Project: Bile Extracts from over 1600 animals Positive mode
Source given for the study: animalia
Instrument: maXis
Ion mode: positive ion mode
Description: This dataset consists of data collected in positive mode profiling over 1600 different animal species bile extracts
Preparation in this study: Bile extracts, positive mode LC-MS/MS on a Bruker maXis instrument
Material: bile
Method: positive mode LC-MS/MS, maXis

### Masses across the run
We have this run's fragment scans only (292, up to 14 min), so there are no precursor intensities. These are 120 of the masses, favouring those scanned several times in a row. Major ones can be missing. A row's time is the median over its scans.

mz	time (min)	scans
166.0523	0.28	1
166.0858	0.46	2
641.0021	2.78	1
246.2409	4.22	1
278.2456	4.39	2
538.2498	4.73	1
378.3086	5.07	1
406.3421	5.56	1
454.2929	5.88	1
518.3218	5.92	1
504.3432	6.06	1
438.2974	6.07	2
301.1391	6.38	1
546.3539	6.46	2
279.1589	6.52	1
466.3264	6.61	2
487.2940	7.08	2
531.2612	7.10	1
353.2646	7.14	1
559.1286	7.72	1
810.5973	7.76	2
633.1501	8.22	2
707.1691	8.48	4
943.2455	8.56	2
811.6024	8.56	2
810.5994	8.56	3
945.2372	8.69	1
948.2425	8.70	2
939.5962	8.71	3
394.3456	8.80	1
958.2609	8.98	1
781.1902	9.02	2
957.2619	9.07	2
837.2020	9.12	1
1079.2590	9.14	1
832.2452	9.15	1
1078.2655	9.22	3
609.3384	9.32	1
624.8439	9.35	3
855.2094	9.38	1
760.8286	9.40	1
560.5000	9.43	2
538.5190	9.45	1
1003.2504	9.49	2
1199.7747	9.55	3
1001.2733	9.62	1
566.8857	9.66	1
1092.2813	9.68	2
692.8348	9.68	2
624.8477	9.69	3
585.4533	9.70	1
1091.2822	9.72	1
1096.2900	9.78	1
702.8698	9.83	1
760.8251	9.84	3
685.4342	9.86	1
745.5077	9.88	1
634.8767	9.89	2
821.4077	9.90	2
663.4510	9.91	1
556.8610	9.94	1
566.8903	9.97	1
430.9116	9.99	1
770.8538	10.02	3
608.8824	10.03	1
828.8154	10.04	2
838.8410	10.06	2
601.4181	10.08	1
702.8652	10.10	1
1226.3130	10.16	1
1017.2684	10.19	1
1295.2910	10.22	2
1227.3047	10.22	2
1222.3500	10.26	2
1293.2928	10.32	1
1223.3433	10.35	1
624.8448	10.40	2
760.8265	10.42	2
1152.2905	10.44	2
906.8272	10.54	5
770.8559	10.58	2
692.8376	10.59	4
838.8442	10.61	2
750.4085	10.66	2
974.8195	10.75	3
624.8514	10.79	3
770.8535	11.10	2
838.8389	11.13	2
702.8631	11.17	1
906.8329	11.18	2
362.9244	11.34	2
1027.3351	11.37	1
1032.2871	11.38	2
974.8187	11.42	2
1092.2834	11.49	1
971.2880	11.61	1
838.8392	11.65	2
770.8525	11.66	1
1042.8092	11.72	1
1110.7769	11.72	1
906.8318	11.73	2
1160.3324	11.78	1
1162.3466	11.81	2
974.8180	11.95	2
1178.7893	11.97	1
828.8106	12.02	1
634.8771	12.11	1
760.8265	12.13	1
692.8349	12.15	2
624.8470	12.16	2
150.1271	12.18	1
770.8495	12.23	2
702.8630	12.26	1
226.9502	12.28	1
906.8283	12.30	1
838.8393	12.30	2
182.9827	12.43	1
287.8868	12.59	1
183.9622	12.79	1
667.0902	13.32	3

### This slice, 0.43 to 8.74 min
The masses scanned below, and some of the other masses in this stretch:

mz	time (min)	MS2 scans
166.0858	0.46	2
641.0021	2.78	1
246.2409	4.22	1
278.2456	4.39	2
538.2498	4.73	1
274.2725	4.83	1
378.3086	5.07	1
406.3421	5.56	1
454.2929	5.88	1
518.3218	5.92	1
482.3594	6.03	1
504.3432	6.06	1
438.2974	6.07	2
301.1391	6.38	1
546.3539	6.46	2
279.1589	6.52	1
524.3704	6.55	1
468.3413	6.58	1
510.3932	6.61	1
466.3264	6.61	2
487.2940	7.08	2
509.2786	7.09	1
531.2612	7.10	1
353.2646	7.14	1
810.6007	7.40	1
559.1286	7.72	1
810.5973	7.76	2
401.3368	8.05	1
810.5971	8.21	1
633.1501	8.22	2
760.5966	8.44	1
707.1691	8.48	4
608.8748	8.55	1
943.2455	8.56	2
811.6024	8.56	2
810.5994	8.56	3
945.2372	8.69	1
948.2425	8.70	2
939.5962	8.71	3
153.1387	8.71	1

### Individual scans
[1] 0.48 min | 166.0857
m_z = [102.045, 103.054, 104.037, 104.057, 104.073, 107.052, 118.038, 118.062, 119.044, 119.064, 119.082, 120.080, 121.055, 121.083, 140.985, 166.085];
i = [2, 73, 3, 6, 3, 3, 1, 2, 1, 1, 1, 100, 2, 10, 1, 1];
C9H11NO2, seen as [M+H]+; assigned to Phenylalanine, NC(Cc1ccccc1)C(=O)O. Class: Carboxylic acids and derivatives.
Chance of each structure for C9H11NO2 [M+H]+: Phenylalanine, NC(Cc1ccccc1)C(=O)O: 92% | not listed: 8%
Peak assignments: m/z 103.054 C8H7+ (loss of CH5NO2) | m/z 120.080 C8H10N+ phenylalanine immonium | m/z 166.085 C9H12NO2+ (precursor)

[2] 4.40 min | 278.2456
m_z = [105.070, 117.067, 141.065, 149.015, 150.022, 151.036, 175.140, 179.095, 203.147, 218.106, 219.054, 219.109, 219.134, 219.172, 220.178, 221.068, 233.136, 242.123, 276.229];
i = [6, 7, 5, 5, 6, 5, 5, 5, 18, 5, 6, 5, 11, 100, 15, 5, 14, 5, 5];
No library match. No formula scored well. Losses from the precursor: C3H9N to 219.172.

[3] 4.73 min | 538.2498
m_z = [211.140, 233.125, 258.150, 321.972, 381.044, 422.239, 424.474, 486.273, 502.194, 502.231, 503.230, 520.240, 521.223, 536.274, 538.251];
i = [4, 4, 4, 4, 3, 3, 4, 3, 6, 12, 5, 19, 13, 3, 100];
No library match. Formula candidates: C27H35F3N3O5+, score 0.11. Losses from the precursor: NH3 to 521.223, H2O to 520.240, 2 H2O to 502.231.

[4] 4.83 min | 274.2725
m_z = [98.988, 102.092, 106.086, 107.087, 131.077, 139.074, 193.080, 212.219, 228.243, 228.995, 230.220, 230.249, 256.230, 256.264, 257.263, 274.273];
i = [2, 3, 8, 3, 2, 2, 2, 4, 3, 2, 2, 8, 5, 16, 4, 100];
Ion C16H36NO2+, likely [M+H]+ of C16H35NO2; structure open.
Chance of each structure: Palmitic acid, CCCCCCCCCCCCCCCC(=O)O as [M+NH4]+: 17% | Lauryldiethanolamine, CCCCCCCCCCCCN(CCO)CCO as [M+H]+: 6% | not listed: 77%
Peak assignments: m/z 102.092 C5H12NO+ (loss of C11H24O) | m/z 106.086 C4H12NO2+ (loss of C12H24) | m/z 230.249 C14H32NO+ (loss of C2H4O) | m/z 256.264 C16H34NO+ (loss of H2O) | m/z 274.273 C16H36NO2+ (precursor)

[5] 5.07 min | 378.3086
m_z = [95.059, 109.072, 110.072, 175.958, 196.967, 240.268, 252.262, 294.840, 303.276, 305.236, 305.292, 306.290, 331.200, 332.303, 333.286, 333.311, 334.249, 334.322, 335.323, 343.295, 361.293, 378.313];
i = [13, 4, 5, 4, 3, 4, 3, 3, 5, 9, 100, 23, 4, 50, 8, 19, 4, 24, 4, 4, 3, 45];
Ion C22H40N3O2+, likely [M+H]+ of C22H39N3O2; structure open. Class: Carboxylic acids and derivatives.
Chance of each structure for C22H39N3O2 [M+H]+: CCCCCCCCCCCCCCCC1NC(C(=O)O)Cc2[nH]cnc21 (in silico): 19% | not listed: 81%
Peak assignments: m/z 95.059 C5H7N2+ | m/z 110.072 C5H8N3+ | m/z 240.268 C16H34N+ (loss of C6H6N2O2) | m/z 305.292 C20H37N2+ (loss of C2H3NO2) | m/z 306.290 C19H36N3+ (loss of C3H4O2) | m/z 332.303 C21H38N3+ (loss of CH2O2) | m/z 334.322 C21H40N3+ (loss of CO2) | m/z 378.313 C22H40N3O2+ (precursor)

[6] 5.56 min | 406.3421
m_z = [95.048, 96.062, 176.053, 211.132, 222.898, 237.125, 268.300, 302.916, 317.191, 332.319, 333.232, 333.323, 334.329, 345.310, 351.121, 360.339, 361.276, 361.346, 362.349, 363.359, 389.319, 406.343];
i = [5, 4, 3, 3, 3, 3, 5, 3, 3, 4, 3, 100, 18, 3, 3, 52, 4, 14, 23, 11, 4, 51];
Ion C24H44N3O2+, likely [M+H]+ of C24H43N3O2; structure open. Class: Carboxylic acids and derivatives.
Peak assignments: m/z 268.300 C18H38N+ (loss of C6H6N2O2) | m/z 333.323 C22H41N2+ (loss of C2H3NO2) | m/z 360.339 C23H42N3+ (loss of CH2O2) | m/z 362.349 C23H44N3+ (loss of CO2) | m/z 406.343 C24H44N3O2+ (precursor)

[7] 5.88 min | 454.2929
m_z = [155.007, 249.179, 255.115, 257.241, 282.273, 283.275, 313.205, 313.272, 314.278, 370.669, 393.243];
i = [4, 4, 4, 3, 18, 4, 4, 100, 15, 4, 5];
Lipid: LPE 16:0 (C21H44NO7P, [M+H]+).
Peak assignments: m/z 313.272 C19H37O3+ (loss of C2H8NO4P) | m/z 393.243 C19H38O6P+ (loss of C2H7NO)

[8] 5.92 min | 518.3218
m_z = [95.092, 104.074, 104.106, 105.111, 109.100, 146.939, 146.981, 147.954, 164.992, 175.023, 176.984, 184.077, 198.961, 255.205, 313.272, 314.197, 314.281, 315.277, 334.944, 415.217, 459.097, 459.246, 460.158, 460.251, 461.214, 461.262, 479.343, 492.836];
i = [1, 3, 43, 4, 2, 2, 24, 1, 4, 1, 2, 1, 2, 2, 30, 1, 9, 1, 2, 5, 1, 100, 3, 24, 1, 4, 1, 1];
Lipid LPC 16:0 (C24H50NO7P, [M+Na]+); chains and positions are not fixed.
Peak assignments: m/z 104.106 C5H14NO+ | m/z 146.981 C2H5NaO4P+ | m/z 164.992 C2H7NaO5P+ | m/z 313.272 C19H37O3+ | m/z 459.246 C21H41NaO7P+ (loss of C3H9N) | m/z 461.262 C21H43NaO7P+ (loss of C3H7N)

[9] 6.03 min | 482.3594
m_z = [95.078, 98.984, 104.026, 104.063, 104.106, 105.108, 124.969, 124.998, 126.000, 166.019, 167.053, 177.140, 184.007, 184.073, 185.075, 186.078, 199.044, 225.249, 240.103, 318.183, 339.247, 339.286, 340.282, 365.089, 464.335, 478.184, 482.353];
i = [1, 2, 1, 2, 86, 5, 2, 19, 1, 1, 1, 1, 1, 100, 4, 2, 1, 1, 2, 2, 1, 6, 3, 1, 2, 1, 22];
Probably LPC O-16:0, C24H52NO6P, as [M+H]+.
Peak assignments: m/z 104.106 C5H14NO+ | m/z 184.073 C5H15NO4P+ | m/z 339.286 C21H39O3+

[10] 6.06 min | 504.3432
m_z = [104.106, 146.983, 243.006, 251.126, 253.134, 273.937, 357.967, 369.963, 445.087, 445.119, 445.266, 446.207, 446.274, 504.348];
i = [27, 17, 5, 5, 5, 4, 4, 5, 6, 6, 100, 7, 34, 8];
Appears at about the same time as scan 9, and together they fit one molecule, C24H52NO6P, as [M+H]+ there and [M+Na]+ here. Tentatively the lipid LPC O-16:0 (C24H52NO6P, [M+Na]+).
Peak assignments: m/z 104.106 C5H14NO+ | m/z 146.983 C4H4O4P+ | m/z 445.266 C21H43NaO6P+ (loss of C3H9N) | m/z 504.348 C24H52NNaO6P+ (precursor)

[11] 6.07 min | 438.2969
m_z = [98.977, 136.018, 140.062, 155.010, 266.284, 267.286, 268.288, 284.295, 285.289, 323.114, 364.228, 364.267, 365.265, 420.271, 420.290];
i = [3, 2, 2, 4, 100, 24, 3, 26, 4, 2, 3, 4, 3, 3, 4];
Ion C21H45NO6P+, likely [M+H]+ of C21H44NO6P; structure open. Class: Glycerophospholipids.
Peak assignments: m/z 155.010 C3H8O5P+ | m/z 266.284 C18H36N+ (loss of C3H9O6P) | m/z 284.295 C18H38NO+ (loss of C3H7O5P) | m/z 420.290 C21H43NO5P+ (loss of H2O)

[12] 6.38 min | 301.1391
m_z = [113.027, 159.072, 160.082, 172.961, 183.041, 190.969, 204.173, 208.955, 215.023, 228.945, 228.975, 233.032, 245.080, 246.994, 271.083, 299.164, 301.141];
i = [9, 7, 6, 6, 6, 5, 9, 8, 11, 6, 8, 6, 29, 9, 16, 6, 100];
Best ion formula, uncertain: C16H22NaO4+. A better scan would help confirm this.

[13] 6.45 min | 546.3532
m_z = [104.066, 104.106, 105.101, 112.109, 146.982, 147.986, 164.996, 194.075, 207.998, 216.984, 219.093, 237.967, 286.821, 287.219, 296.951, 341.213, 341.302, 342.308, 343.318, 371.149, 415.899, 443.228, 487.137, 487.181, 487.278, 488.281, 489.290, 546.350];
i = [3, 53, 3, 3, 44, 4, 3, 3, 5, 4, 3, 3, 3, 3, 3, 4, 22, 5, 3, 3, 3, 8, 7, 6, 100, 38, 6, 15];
Tentatively the lipid LPC 18:0 (C26H54NO7P, [M+Na]+).
Peak assignments: m/z 104.106 C5H14NO+ | m/z 146.982 C2H5NaO4P+ | m/z 207.998 C3H8NNaO6P+ | m/z 341.302 C21H41O3+ | m/z 487.278 C23H45NaO7P+ (loss of C3H9N) | m/z 489.290 C23H47NaO7P+ (loss of C3H7N) | m/z 546.350 C26H54NNaO7P+ (precursor)

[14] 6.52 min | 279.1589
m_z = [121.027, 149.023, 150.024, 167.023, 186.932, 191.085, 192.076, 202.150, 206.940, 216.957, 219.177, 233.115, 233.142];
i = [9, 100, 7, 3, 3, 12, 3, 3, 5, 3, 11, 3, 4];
Ion C16H23O4+, likely [M+H]+ of C16H22O4; structure open. Class: Benzene and substituted derivatives.
Peak assignments: m/z 121.027 C7H5O2+ (loss of C9H18O2) | m/z 149.023 C8H5O3+ (loss of C8H18O) | m/z 191.085 C15H11+

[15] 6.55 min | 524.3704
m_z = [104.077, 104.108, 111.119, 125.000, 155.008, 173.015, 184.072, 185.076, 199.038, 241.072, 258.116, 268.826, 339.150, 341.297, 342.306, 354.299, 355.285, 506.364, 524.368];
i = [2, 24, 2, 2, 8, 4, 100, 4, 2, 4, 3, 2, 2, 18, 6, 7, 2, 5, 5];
Lipid: LPC 18:0 (C26H54NO7P, [M+H]+).
Peak assignments: m/z 104.108 C5H14NO+ | m/z 184.072 C5H15NO4P+ | m/z 354.299 C21H40NO3+ | m/z 506.364 C26H53NO6P+ (loss of H2O) | m/z 524.368 C26H55NO7P+ (precursor)

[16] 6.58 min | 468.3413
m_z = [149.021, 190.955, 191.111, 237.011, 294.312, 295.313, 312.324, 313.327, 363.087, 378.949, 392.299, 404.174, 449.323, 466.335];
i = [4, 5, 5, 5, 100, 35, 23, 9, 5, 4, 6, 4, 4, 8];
The ion is C23H51NO6P+. A better scan would help confirm this.

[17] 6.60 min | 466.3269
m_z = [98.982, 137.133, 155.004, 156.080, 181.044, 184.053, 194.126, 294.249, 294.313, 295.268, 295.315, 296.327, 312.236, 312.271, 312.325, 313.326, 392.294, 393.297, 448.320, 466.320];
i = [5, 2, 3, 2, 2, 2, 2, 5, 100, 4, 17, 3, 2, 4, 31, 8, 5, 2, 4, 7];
Ion C23H49NO6P+, likely [M+H]+ of C23H48NO6P; structure open. Class: Glycerophospholipids.
Chance of each structure for C23H48NO6P [M+H]+: CCCCCCCCC=CCCCCCCCCNCCOP(=O)(O)OCC(O)CO (in silico): 9% | not listed: 91%
Peak assignments: m/z 294.313 C20H40N+ (loss of C3H9O6P) | m/z 312.271 C22H34N+ | m/z 312.325 C20H42NO+ (loss of C3H7O5P) | m/z 392.294 C20H43NO4P+ (loss of C3H6O2)

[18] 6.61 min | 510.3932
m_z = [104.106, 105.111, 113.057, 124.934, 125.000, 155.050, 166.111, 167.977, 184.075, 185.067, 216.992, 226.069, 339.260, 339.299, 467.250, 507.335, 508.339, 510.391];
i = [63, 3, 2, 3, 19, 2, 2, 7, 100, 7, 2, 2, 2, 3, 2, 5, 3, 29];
The ion is C26H57NO6P+.

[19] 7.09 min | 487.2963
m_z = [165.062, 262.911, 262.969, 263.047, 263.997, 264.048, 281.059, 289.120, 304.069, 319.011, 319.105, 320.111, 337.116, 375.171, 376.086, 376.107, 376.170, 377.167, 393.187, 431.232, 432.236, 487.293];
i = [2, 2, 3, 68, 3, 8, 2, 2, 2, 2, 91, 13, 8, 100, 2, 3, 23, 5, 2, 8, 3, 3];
[M+H]+ of C29H43O4P; best candidate, uncertain: CC(C)(C)c1cc2c(c(C(C)(C)C)c1)OP(=O)(O)Oc1c(cc(C(C)(C)C)cc1C(C)(C)C)C2. A better scan would help confirm this.
Chance of each structure for C29H43O4P [M+H]+: CC(C)(C)c1cc2c(c(C(C)(C)C)c1)OP(=O)(O)Oc1c(cc(C(C)(C)C)cc1C(C)(C)C)C2: 53% | not listed: 47%
Peak assignments: m/z 375.171 C21H28O4P+ (loss of C8H16) | m/z 431.232 C25H36O4P+ (loss of C4H8) | m/z 487.293 C29H44O4P+ (precursor)

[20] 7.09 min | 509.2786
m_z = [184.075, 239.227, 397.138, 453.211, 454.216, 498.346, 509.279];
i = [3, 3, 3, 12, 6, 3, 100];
Elutes with scan 19, and together they fit one molecule, C29H43O4P, as [M+H]+ there and [M+Na]+ here. So this ion is probably C29H43NaO4P+.

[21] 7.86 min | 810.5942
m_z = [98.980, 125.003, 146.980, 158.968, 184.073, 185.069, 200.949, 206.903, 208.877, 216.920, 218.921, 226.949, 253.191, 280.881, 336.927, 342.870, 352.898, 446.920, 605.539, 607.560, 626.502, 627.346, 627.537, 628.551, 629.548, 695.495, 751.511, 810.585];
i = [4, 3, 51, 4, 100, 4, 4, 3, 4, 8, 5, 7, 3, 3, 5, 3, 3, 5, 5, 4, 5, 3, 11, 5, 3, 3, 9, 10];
Ion C46H85NO8P+, likely [M+H]+ of C46H84NO8P; structure open. Class: Glycerophospholipids.
Peak assignments: m/z 184.073 C5H15NO4P+ | m/z 627.537 C41H71O4+ (loss of C5H14NO4P)

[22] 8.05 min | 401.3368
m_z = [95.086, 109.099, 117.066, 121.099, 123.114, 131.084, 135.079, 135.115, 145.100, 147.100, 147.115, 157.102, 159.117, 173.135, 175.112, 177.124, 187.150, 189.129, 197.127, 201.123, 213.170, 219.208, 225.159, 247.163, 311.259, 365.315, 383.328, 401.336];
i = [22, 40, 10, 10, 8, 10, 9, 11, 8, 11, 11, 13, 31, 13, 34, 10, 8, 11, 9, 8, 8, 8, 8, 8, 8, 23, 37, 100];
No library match. No formula scored well. Losses from the precursor: H2O to 383.328, 2 H2O to 365.315.

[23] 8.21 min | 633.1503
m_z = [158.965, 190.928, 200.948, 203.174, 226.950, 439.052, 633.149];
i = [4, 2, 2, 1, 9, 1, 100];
Reads as siloxane background ion. A better scan would help confirm this.

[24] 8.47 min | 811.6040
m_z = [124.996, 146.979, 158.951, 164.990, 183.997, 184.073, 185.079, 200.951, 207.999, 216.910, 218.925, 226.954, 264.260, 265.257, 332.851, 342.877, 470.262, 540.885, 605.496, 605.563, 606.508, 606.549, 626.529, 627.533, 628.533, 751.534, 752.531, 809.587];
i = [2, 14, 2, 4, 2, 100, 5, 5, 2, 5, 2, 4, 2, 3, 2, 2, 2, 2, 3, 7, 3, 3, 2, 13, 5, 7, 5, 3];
Probably PC 38:4, C46H84NO8P, as [M+H]+. What was isolated is the M+1 isotope of that ion.

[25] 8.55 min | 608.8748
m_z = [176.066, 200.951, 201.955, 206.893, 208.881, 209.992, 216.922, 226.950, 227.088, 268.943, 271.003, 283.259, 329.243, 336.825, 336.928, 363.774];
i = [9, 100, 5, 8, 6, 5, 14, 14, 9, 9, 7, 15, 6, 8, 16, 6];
Reads as inorganic or metal-containing ion.

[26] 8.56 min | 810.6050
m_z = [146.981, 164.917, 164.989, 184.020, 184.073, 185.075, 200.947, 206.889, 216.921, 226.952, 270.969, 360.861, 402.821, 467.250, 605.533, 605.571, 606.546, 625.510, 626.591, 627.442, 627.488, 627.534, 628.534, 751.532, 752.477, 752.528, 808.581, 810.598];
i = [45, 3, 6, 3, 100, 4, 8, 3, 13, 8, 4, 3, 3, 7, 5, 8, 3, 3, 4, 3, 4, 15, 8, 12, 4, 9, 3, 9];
Best ion formula, uncertain: C46H85NO8P+. Class: Glycerophospholipids.
Peak assignments: m/z 184.073 C5H15NO4P+ | m/z 627.534 C41H71O4+ (loss of C5H14NO4P) | m/z 751.532 C43H76O8P+ (loss of C3H9N) | m/z 752.528 C42H75NO8P+ (loss of C4H10) | m/z 810.598 C46H85NO8P+ (precursor)

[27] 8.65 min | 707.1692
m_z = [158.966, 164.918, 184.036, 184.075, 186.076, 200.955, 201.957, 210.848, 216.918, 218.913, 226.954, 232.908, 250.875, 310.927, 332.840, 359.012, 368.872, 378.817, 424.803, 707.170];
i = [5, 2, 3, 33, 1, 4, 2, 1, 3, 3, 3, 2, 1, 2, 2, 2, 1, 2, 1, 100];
Reads as siloxane background ion. A better scan would help confirm this.

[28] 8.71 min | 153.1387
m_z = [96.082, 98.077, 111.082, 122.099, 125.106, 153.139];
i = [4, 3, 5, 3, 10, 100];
The ion is C9H17N2+. Class: Azepanes.
Peak assignments: m/z 96.082 C6H10N+ (loss of C3H7N) | m/z 125.106 C7H13N2+ (loss of C2H4) | m/z 153.139 C9H17N2+ (precursor)

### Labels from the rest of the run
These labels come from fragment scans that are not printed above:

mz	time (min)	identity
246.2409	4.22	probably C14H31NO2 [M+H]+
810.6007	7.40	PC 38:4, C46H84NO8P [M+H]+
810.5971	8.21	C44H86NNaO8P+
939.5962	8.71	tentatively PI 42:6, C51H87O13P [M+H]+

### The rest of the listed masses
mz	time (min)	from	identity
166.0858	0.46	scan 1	Phenylalanine, C9H11NO2 [M+H]+
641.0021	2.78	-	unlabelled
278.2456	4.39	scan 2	unlabelled
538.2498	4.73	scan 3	unlabelled
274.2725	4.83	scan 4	probably C16H35NO2 [M+H]+
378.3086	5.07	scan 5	probably C22H39N3O2 [M+H]+
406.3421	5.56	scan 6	probably C24H43N3O2 [M+H]+
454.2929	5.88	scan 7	LPE 16:0, C21H44NO7P [M+H]+
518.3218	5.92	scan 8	LPC 16:0, C24H50NO7P [M+Na]+
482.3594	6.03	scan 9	likely LPC O-16:0, C24H52NO6P [M+H]+
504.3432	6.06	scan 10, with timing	probably [M+Na]+ of the molecule that gives 482.3594 (likely LPC O-16:0)
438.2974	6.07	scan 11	probably C21H44NO6P [M+H]+
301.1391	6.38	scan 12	tentatively C16H22NaO4+
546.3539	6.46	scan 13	tentatively LPC 18:0, C26H54NO7P [M+Na]+
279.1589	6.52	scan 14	probably C16H22O4 [M+H]+
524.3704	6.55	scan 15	LPC 18:0, C26H54NO7P [M+H]+
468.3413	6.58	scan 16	probably C23H51NO6P+
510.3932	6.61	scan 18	probably C26H57NO6P+
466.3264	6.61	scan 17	probably C23H48NO6P [M+H]+
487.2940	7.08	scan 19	tentatively CC(C)(C)c1cc2c(c(C(C)(C)C)c1)OP(=O)(O)Oc1c(cc(C(C)(C)C)cc1C(C)(C)C)C2, C29H43O4P [M+H]+, usually a lab contaminant
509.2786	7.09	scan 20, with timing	probably [M+Na]+ of the molecule that gives 487.2940 (C29H43O4P), usually a lab contaminant
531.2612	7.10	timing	probably [M+2Na-H]+ of the molecule that gives 487.2940 (C29H43O4P), usually a lab contaminant
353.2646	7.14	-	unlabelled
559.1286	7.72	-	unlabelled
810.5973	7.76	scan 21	probably C46H84NO8P [M+H]+
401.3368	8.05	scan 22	unlabelled
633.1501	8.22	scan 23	probably a siloxane background ion
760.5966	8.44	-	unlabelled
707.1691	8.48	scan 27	probably a siloxane background ion
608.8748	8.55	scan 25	probably an inorganic or metal-containing ion
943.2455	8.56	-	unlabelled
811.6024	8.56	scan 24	perhaps an isotope peak of C46H85NO8P+
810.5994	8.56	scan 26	tentatively C46H85NO8P+
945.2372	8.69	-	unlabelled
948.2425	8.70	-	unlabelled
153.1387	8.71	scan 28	C9H17N2+

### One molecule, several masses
- At 6.03 min, 2 masses probably come from one molecule, likely LPC O-16:0 (C24H52NO6P): 482.3594 [M+H]+ and 504.3432 [M+Na]+.
- At 7.08 min, 3 masses probably come from one molecule, tentatively CC(C)(C)c1cc2c(c(C(C)(C)C)c1)OP(=O)(O)Oc1c(cc(C(C)(C)C)cc1C(C)(C)C)C2 (C29H43O4P), usually a lab contaminant: 487.2940 [M+H]+, 509.2786 [M+Na]+ and 531.2612 [M+2Na-H]+.